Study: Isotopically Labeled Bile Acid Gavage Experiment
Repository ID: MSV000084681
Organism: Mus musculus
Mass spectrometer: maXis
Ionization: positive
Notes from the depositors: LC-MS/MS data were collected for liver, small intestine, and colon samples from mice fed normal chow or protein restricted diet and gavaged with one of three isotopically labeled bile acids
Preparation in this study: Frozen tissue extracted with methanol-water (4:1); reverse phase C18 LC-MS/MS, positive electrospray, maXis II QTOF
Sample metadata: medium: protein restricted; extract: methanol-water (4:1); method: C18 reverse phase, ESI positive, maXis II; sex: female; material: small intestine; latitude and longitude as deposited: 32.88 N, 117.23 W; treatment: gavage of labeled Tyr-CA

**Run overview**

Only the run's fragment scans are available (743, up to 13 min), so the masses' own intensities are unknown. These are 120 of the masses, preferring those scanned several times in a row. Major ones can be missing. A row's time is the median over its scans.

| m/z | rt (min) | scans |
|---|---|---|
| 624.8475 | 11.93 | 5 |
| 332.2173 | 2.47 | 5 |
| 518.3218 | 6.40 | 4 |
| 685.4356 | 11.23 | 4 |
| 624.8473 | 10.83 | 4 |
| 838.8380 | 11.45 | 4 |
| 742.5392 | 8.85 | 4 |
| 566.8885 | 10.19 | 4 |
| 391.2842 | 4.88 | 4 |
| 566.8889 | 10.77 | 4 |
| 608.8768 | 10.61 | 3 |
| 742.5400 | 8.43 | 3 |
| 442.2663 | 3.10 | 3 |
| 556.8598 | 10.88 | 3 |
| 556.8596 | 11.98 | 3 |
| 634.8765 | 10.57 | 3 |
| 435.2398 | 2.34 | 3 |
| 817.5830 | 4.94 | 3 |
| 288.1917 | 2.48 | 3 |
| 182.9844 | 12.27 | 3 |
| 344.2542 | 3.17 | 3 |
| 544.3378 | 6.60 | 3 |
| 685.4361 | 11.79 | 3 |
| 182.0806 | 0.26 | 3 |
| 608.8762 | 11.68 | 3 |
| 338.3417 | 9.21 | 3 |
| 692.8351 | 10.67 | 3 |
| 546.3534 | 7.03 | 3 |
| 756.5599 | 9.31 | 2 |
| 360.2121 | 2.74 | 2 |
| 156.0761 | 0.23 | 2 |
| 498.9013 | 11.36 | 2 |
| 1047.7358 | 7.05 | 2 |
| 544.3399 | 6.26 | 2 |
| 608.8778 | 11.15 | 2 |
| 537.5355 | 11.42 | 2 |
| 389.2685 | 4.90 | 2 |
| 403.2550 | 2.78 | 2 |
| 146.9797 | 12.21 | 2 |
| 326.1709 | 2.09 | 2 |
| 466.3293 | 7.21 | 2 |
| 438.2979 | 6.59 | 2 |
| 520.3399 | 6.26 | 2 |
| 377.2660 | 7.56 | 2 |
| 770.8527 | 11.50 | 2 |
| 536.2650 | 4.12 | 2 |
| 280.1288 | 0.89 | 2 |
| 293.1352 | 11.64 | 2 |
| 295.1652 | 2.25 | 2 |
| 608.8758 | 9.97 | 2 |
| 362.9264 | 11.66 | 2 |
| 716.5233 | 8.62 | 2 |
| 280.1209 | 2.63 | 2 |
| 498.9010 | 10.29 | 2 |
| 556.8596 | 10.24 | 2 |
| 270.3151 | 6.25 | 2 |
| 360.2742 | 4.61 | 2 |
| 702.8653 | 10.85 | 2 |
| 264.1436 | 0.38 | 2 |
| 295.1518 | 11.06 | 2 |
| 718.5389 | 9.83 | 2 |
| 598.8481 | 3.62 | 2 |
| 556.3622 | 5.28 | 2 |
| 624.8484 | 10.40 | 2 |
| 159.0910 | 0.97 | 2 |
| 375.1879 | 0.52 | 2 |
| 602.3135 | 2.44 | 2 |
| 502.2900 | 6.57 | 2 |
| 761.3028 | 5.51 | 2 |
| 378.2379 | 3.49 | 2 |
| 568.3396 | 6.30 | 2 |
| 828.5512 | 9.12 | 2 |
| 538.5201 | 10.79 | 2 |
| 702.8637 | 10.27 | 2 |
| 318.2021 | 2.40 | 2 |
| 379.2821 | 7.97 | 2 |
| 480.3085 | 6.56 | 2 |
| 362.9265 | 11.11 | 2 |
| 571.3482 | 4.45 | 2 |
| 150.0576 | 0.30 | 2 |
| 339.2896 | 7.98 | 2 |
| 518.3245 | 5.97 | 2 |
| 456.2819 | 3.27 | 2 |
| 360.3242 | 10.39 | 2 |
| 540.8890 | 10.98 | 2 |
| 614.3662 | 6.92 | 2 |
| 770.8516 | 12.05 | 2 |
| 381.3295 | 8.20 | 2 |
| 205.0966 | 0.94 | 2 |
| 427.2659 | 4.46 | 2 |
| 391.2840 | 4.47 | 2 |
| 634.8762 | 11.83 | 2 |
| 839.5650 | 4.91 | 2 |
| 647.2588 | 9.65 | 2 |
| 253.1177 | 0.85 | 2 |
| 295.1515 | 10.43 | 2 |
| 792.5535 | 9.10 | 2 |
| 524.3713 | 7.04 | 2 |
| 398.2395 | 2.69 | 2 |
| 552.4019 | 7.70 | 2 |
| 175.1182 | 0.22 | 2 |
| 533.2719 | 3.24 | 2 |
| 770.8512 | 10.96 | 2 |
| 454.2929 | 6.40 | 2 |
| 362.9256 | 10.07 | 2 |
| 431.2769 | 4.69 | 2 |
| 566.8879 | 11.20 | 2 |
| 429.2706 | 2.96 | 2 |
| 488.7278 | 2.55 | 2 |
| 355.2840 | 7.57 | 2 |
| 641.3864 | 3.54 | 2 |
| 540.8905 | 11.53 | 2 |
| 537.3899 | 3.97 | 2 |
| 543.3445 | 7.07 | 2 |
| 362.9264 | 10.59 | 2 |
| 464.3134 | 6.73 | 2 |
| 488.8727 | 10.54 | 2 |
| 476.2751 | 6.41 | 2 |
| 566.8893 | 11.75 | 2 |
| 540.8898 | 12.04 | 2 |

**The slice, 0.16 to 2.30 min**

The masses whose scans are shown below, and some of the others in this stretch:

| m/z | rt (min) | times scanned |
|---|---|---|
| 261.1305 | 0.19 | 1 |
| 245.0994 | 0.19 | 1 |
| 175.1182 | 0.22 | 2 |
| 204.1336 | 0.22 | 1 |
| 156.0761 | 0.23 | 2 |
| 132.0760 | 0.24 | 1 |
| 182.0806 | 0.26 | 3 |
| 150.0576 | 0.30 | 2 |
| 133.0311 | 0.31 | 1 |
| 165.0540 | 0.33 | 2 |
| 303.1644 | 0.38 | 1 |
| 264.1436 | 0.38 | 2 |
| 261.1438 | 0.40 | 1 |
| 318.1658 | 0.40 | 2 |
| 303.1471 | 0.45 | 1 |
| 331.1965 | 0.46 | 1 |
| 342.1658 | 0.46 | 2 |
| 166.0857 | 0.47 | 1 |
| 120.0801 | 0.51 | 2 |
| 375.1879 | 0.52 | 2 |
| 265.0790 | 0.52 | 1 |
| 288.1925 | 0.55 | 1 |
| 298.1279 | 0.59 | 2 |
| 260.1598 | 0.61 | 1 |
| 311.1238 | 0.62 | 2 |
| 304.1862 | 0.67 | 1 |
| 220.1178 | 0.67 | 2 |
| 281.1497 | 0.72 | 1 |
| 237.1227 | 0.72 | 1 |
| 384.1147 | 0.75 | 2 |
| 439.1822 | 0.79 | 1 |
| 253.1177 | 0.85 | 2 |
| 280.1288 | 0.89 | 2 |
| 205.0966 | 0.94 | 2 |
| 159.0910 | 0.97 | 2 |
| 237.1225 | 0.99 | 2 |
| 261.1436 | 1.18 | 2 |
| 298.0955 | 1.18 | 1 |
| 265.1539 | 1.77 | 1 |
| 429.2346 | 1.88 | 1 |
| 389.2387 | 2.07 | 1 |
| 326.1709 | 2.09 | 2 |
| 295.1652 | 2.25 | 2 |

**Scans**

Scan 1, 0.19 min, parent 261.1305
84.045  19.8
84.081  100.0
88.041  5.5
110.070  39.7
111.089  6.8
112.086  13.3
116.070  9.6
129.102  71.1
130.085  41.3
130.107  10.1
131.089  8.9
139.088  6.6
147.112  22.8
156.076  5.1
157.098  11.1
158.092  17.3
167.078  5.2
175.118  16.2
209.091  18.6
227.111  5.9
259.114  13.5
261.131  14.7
Low-mass fragments fit 158.092 C6H12N3O2+, 156.076 C6H10N3O2+, 129.102 C6H13N2O+, 116.070 C5H10NO2+, 112.086 C5H10N3+, 110.070 C5H8N3+, 84.081 C5H10N+, 84.045 C4H6NO+. Often a marker: 110.070 (histidine immonium), 84.081 (lysine or pipecolate immonium), 84.045 (glutamate or glutamine fragment); isomers are possible. Candidate ion formulas, none certain: C8H17N6O4+ 0.21.

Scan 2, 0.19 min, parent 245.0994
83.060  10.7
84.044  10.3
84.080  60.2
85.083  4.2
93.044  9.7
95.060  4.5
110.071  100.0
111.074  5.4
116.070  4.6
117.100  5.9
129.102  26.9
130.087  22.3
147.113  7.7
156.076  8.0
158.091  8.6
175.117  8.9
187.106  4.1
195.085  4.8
Low-mass fragments fit 156.076 C6H10N3O2+, 129.102 C6H13N2O+, 110.071 C5H8N3+, 93.044 C5H5N2+, 84.080 C5H10N+, 84.044 C4H6NO+, 83.060 C4H7N2+. Often a marker: 110.071 (histidine immonium), 84.080 (lysine or pipecolate immonium); isomers are possible. Candidate ion formulas, none certain: C7H13N6O4+ 0.22.

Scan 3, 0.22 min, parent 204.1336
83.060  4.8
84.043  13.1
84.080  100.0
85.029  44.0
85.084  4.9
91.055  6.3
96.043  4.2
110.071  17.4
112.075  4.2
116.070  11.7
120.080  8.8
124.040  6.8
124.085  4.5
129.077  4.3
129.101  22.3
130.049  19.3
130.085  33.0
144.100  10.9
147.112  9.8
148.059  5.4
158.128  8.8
Formula C8H17N3O3 ([M+H]+), rings plus double bonds: 2. No structure assigned.
Peak assignments: 83.060 = C4H7N2+; 84.080 = C5H10N+; 85.029 = C4H5O2+; 96.043 = C5H6NO+; 110.071 = C5H8N3+; 116.070 = C5H10NO2+; 129.101 = C6H13N2O+; 130.049 = C5H8NO3+; 130.085 = C6H12NO2+; 147.112 = C6H15N2O2+; 158.128 = C7H16N3O+

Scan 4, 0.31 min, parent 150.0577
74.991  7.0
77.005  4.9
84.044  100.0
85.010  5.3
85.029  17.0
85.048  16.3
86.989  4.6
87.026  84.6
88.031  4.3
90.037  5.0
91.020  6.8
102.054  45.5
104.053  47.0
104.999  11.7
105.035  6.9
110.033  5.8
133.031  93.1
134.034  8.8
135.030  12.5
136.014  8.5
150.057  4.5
Composition C5H12NO2S+; not identified further.
Peak assignments: 77.005 = C2H5OS+; 84.044 = C4H6NO+; 85.010 = C4H5S+; 85.029 = C4H5O2+; 86.989 = C3H3OS+; 87.026 = C4H7S+; 90.037 = C3H8NS+; 91.020 = C3H7OS+; 102.054 = C4H8NO2+; 104.053 = C4H10NS+; 133.031 = C5H9O2S+; 150.057 = C5H12NO2S+ (precursor)

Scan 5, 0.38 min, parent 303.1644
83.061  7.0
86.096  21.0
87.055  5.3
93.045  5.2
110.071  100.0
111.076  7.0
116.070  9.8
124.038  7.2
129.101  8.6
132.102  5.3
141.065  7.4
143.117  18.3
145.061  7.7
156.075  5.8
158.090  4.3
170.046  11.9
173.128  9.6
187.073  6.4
Low-mass fragments fit 173.128 C8H17N2O2+, 143.117 C7H15N2O+, 141.065 C6H9N2O2+, 116.070 C5H10NO2+, 110.071 C5H8N3+, 93.045 C5H5N2+, 87.055 C3H7N2O+, 86.096 C5H12N+, 83.061 C4H7N2+. Often a marker: 110.071 (histidine immonium), 86.096 (leucine or isoleucine immonium); isomers are possible.

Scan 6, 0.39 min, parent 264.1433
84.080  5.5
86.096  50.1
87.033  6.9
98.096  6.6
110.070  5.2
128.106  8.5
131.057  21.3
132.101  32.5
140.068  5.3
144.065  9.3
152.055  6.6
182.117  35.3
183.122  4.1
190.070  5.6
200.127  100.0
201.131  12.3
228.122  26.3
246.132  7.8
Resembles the [M+H]+ spectrum of a known compound (CC(C)(C)C(N)C(=O)OCC(=O)C(O)C(O)C(O)CO, m/z 294.1547); the precursor differs by -CH2O. (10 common, 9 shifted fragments) So [M+H]+ of C11H21NO6. The link is tentative.
Peak assignments: 84.080 = C5H10N+; 86.096 = C5H12N+; 98.096 = C6H12N+; 128.106 = C7H14NO+; 132.101 = C6H14NO2+; 182.117 = C10H16NO2+; 200.127 = C10H18NO3+; 228.122 = C11H18NO4+; 246.132 = C11H20NO5+

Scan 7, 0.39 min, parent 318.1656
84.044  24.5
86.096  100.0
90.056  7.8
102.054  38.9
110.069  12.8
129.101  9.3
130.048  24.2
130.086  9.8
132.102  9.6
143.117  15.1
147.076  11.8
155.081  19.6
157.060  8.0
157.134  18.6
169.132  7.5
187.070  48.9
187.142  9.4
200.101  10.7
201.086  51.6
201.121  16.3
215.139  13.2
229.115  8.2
C13H24N3O6+; most likely C13H23N3O6 as [M+H]+. No structure assigned.
Peak assignments: 84.044 = C4H6NO+; 86.096 = C5H12N+; 102.054 = C4H8NO2+; 130.048 = C5H8NO3+; 130.086 = C6H12NO2+; 132.102 = C6H14NO2+; 143.117 = C7H15N2O+; 147.076 = C5H11N2O3+; 155.081 = C7H11N2O2+; 157.060 = C6H9N2O3+; 157.134 = C8H17N2O+; 169.132 = C9H17N2O+; 187.070 = C7H11N2O4+; 187.142 = C9H19N2O2+; 201.086 = C8H13N2O4+; 215.139 = C10H19N2O3+

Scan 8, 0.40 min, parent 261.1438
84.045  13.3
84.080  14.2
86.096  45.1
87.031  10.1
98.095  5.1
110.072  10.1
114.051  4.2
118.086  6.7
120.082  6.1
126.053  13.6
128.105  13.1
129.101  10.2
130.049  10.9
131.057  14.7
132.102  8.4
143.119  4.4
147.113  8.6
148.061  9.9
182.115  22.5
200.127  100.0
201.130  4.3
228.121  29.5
Ion formula probably C11H21N2O5+.
Peak assignments: 84.045 = C4H6NO+; 84.080 = C5H10N+; 86.096 = C5H12N+; 118.086 = C5H12NO2+; 129.101 = C6H13N2O+; 130.049 = C5H8NO3+; 132.102 = C6H14NO2+; 147.113 = C6H15N2O2+; 200.127 = C10H18NO3+

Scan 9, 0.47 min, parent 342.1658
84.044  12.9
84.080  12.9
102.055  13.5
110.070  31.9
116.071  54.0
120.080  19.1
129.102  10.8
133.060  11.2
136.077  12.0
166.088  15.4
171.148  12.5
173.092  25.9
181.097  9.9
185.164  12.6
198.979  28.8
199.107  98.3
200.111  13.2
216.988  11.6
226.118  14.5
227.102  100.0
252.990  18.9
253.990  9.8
Low-mass fragments fit 173.092 C7H13N2O3+, 171.148 C9H19N2O+, 129.102 C6H13N2O+, 120.080 C8H10N+, 110.070 C5H8N3+, 84.044 C4H6NO+. Often a marker: 120.080 (phenylalanine immonium), 110.070 (histidine immonium); isomers are possible.

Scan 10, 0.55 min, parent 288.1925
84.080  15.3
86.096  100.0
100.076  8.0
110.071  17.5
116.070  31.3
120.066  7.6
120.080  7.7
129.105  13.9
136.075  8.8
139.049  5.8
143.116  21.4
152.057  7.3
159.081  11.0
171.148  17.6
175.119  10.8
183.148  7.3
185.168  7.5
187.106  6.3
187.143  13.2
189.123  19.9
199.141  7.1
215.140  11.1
Low-mass fragments fit 171.148 C9H19N2O+, 120.080 C8H10N+, 116.070 C5H10NO2+, 110.071 C5H8N3+, 100.076 C5H10NO+, 86.096 C5H12N+, 84.080 C5H10N+. Often a marker: 110.071 (histidine immonium), 86.096 (leucine or isoleucine immonium), 84.080 (lysine or pipecolate immonium); isomers are possible.

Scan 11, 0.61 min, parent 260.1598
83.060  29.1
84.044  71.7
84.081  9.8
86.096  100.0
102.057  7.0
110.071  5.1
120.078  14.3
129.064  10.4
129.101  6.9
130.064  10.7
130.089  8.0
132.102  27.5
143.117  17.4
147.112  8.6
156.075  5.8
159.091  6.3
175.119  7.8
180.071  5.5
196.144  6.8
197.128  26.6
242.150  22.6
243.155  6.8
C11H22N3O4+; most likely C11H21N3O4 as [M+H]+. No structure assigned. Likely class: Carboxylic acids and derivatives.
Peak assignments: 83.060 = C4H7N2+; 84.044 = C4H6NO+; 84.081 = C5H10N+; 86.096 = C5H12N+; 110.071 = C5H8N3+; 129.101 = C6H13N2O+; 130.064 = C9H8N+; 132.102 = C6H14NO2+; 143.117 = C7H15N2O+; 147.112 = C6H15N2O2+; 156.075 = C6H10N3O2+; 159.091 = C10H11N2+; 196.144 = C10H18N3O+; 197.128 = C10H17N2O2+; 242.150 = C11H20N3O3+

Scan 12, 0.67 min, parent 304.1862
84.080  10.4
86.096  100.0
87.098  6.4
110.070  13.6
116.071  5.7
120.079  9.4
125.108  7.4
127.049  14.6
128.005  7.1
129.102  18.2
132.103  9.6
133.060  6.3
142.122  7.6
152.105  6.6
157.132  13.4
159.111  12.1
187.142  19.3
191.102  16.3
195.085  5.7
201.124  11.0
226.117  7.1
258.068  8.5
Low-mass fragments fit 129.102 C6H13N2O+, 127.049 C5H7N2O2+, 110.070 C5H8N3+, 86.096 C5H12N+, 84.080 C5H10N+. Often a marker: 86.096 (leucine or isoleucine immonium); isomers are possible. Candidate ion formulas, none certain: C13H26N3O5+ 0.14.

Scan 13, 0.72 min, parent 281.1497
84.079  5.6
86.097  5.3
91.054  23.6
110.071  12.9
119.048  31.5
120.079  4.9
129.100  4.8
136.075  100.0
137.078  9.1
Ion formula probably C14H21N2O4+. This spectrum alone may not be enough to confirm it.
Peak assignments: 86.097 = C5H12N+; 91.054 = C7H7+; 119.048 = C8H7O+; 120.079 = C8H10N+; 136.075 = C8H10NO+

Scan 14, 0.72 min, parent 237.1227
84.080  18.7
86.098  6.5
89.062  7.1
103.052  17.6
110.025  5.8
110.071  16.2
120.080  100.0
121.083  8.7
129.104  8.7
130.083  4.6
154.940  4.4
Low-mass fragments fit 120.080 C8H10N+, 84.080 C5H10N+. Often a marker: 120.080 (phenylalanine immonium), 84.080 (lysine or pipecolate immonium); isomers are possible. Candidate ion formulas, none certain: C12H17N2O3+ 0.09.

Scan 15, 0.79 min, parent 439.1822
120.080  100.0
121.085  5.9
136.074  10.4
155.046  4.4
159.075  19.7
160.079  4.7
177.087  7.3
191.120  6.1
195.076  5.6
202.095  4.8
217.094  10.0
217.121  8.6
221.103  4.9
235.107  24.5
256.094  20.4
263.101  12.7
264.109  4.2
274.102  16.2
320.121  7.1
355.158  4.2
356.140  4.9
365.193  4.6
C19H27N4O8+; most likely C19H26N4O8 as [M+H]+. No structure assigned. Likely class: Polypeptides.
Peak assignments: 120.080 = C8H10N+; 136.074 = C8H10NO+; 177.087 = C6H13N2O4+; 195.076 = C9H11N2O3+; 217.121 = C14H17O2+; 221.103 = C10H13N4O2+; 235.107 = C12H15N2O3+; 263.101 = C13H15N2O4+; 274.102 = C10H16N3O6+
Candidates for C19H26N4O8 [M+H]+, with the chance of each: CC(O)C(NC(=O)CNC(=O)C(CC(=O)O)NC(=O)C(N)Cc1ccccc1)C(=O)O (in silico) (0.07); CC(O)C(NC(=O)C(CC(=O)O)NC(=O)C(N)Cc1ccccc1)C(=O)NCC(=O)O (in silico) (0.03); none of these (0.90)

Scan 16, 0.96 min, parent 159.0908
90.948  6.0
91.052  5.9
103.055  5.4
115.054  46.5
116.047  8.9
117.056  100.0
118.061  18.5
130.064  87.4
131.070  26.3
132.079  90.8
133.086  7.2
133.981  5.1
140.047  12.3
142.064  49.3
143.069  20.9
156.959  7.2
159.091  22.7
C10H11N2+; most likely C10H10N2 as [M+H]+. No structure assigned. Likely class: Indoles and derivatives. This scan alone may not settle the call.
Peak assignments: 103.055 = C8H7+; 115.054 = C9H7+; 117.056 = C8H7N+•; 130.064 = C9H8N+; 142.064 = C10H8N+; 159.091 = C10H11N2+ (precursor)
Candidates for C10H10N2 [M+H]+, with the chance of each: 1,2,3,4-tetrahydropyrrolo[2,3-b]indole, c1ccc2c3c([nH]c2c1)NCC3 (0.35); 3-(aziridin-2-yl)-1H-indole, c1ccc2c(C3CN3)c[nH]c2c1 (0.09); 2-(1H-indol-3-yl)ethanimine, N=CCc1c[nH]c2ccccc12 (0.06); none of these (0.50)

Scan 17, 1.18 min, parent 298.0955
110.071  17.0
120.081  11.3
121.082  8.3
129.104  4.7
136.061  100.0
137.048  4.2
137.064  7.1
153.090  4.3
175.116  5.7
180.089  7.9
[M+H]+ of C11H15N5O3S; probably 5'-methylthioadenosine, CSCC1OC(n2cnc3c(N)ncnc32)C(O)C1O or a near isomer. Likely class: 5'-deoxyribonucleosides.
Peak assignments: 110.071 = C5H8N3+; 136.061 = C5H6N5+
Candidates for C11H15N5O3S [M+H]+, with the chance of each: 5'-methylthioadenosine, CSCC1OC(n2cnc3c(N)ncnc32)C(O)C1O (0.37); none of these (0.63)

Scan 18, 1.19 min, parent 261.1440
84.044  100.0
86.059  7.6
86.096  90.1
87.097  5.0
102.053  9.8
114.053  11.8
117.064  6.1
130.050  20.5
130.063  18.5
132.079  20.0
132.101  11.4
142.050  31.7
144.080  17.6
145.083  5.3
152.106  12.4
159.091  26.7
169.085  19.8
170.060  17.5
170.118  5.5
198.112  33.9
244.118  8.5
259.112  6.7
C11H20N2O5, [M+H]+: gamma-Glutamylleucine or an isomer (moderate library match). CC(C)CC(NC(=O)CCC(N)C(=O)O)C(=O)O.
Peak assignments: 84.044 = C4H6NO+; 86.096 = C5H12N+; 130.050 = C5H8NO3+; 132.101 = C6H14NO2+; 142.050 = C6H8NO3+; 152.106 = C9H14NO+; 198.112 = C10H16NO3+

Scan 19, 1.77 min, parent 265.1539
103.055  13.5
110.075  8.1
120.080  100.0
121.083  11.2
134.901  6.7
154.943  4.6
[M+H]+ of C14H20N2O3; probably Phenylalanylvaline, CC(C)C(NC(=O)C(N)Cc1ccccc1)C(=O)O or a near isomer. Likely class: Carboxylic acids and derivatives.
Peak assignments: 103.055 = C8H7+; 120.080 = C8H10N+

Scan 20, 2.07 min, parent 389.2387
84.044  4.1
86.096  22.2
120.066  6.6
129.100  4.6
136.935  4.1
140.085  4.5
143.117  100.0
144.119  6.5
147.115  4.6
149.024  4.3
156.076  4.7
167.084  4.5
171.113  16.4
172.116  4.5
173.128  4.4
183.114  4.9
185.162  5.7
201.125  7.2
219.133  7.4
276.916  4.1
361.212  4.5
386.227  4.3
C17H33N4O6+; most likely C17H32N4O6 as [M+H]+. No structure assigned.
Peak assignments: 84.044 = C4H6NO+; 86.096 = C5H12N+; 120.066 = C4H10NO3+; 143.117 = C7H15N2O+; 156.076 = C6H10N3O2+; 167.084 = C13H11+; 171.113 = C8H15N2O2+; 173.128 = C8H17N2O2+; 219.133 = C9H19N2O4+

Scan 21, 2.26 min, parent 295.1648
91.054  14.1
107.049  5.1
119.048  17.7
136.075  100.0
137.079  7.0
H-Tyr-Leu-OH, C15H22N2O4, [M+H]+, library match (level 2). SMILES CC(C)CC(NC(=O)C(N)Cc1ccc(O)cc1)C(=O)O The isomer H-Tyr-Ile-OH (CCC(C)C(NC(=O)C(N)Cc1ccc(O)cc1)C(=O)O) fits about as well.
Peak assignments: 91.054 = C7H7+; 119.048 = C8H7O+; 136.075 = C8H10NO+

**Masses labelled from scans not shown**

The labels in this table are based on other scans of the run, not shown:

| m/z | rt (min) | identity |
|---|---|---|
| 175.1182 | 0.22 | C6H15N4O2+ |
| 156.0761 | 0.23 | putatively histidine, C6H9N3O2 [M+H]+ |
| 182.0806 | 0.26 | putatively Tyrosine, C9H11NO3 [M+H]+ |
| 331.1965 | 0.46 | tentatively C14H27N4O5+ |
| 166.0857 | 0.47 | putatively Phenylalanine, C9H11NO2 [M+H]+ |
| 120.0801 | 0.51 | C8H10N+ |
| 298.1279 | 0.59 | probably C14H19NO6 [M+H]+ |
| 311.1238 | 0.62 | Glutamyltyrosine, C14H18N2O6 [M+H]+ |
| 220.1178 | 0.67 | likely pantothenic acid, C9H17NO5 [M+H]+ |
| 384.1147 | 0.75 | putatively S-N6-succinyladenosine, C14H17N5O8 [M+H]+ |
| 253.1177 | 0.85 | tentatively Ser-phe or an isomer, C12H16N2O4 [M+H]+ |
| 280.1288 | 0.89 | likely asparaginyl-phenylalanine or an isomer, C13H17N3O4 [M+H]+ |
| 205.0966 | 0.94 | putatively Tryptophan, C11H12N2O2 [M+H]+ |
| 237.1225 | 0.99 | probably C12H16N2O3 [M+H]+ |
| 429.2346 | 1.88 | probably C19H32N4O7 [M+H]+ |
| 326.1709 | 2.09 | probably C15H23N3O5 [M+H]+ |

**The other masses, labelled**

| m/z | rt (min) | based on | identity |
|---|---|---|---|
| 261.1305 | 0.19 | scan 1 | unlabelled |
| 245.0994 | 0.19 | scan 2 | unlabelled |
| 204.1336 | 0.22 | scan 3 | probably C8H17N3O3 [M+H]+ |
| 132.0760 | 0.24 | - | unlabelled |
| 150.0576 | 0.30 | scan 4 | C5H12NO2S+ |
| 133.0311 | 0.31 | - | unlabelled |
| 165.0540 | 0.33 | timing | probably [M+H-NH3]+ of the molecule that gives 182.0806 (putatively Tyrosine) |
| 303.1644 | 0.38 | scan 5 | unlabelled |
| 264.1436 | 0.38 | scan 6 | probably C11H21NO6 [M+H]+ |
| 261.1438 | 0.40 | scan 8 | tentatively C11H21N2O5+ |
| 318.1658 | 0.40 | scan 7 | probably C13H23N3O6 [M+H]+ |
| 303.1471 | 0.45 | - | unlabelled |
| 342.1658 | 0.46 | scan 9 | unlabelled |
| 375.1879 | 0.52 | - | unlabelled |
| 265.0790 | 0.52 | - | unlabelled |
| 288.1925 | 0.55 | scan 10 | unlabelled |
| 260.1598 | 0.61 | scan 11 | probably C11H21N3O4 [M+H]+ |
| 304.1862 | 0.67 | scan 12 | unlabelled |
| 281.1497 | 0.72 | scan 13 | tentatively C14H21N2O4+ |
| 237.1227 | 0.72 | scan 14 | unlabelled |
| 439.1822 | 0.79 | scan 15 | probably C19H26N4O8 [M+H]+ |
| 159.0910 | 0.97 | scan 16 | probably C10H10N2 [M+H]+ |
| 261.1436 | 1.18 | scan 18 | tentatively gamma-Glutamylleucine or an isomer, C11H20N2O5 [M+H]+ |
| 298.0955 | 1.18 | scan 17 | likely 5'-methylthioadenosine or an isomer, C11H15N5O3S [M+H]+ |
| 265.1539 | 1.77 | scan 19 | likely Phenylalanylvaline or an isomer, C14H20N2O3 [M+H]+ |
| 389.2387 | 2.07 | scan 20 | probably C17H32N4O6 [M+H]+ |
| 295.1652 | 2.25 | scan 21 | putatively H-Tyr-Leu-OH or an isomer, C15H22N2O4 [M+H]+ |

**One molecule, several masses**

- At 0.26 min, 2 masses probably come from one molecule, putatively Tyrosine (C9H11NO3): 182.0806 [M+H]+ and 165.0540 [M+H-NH3]+.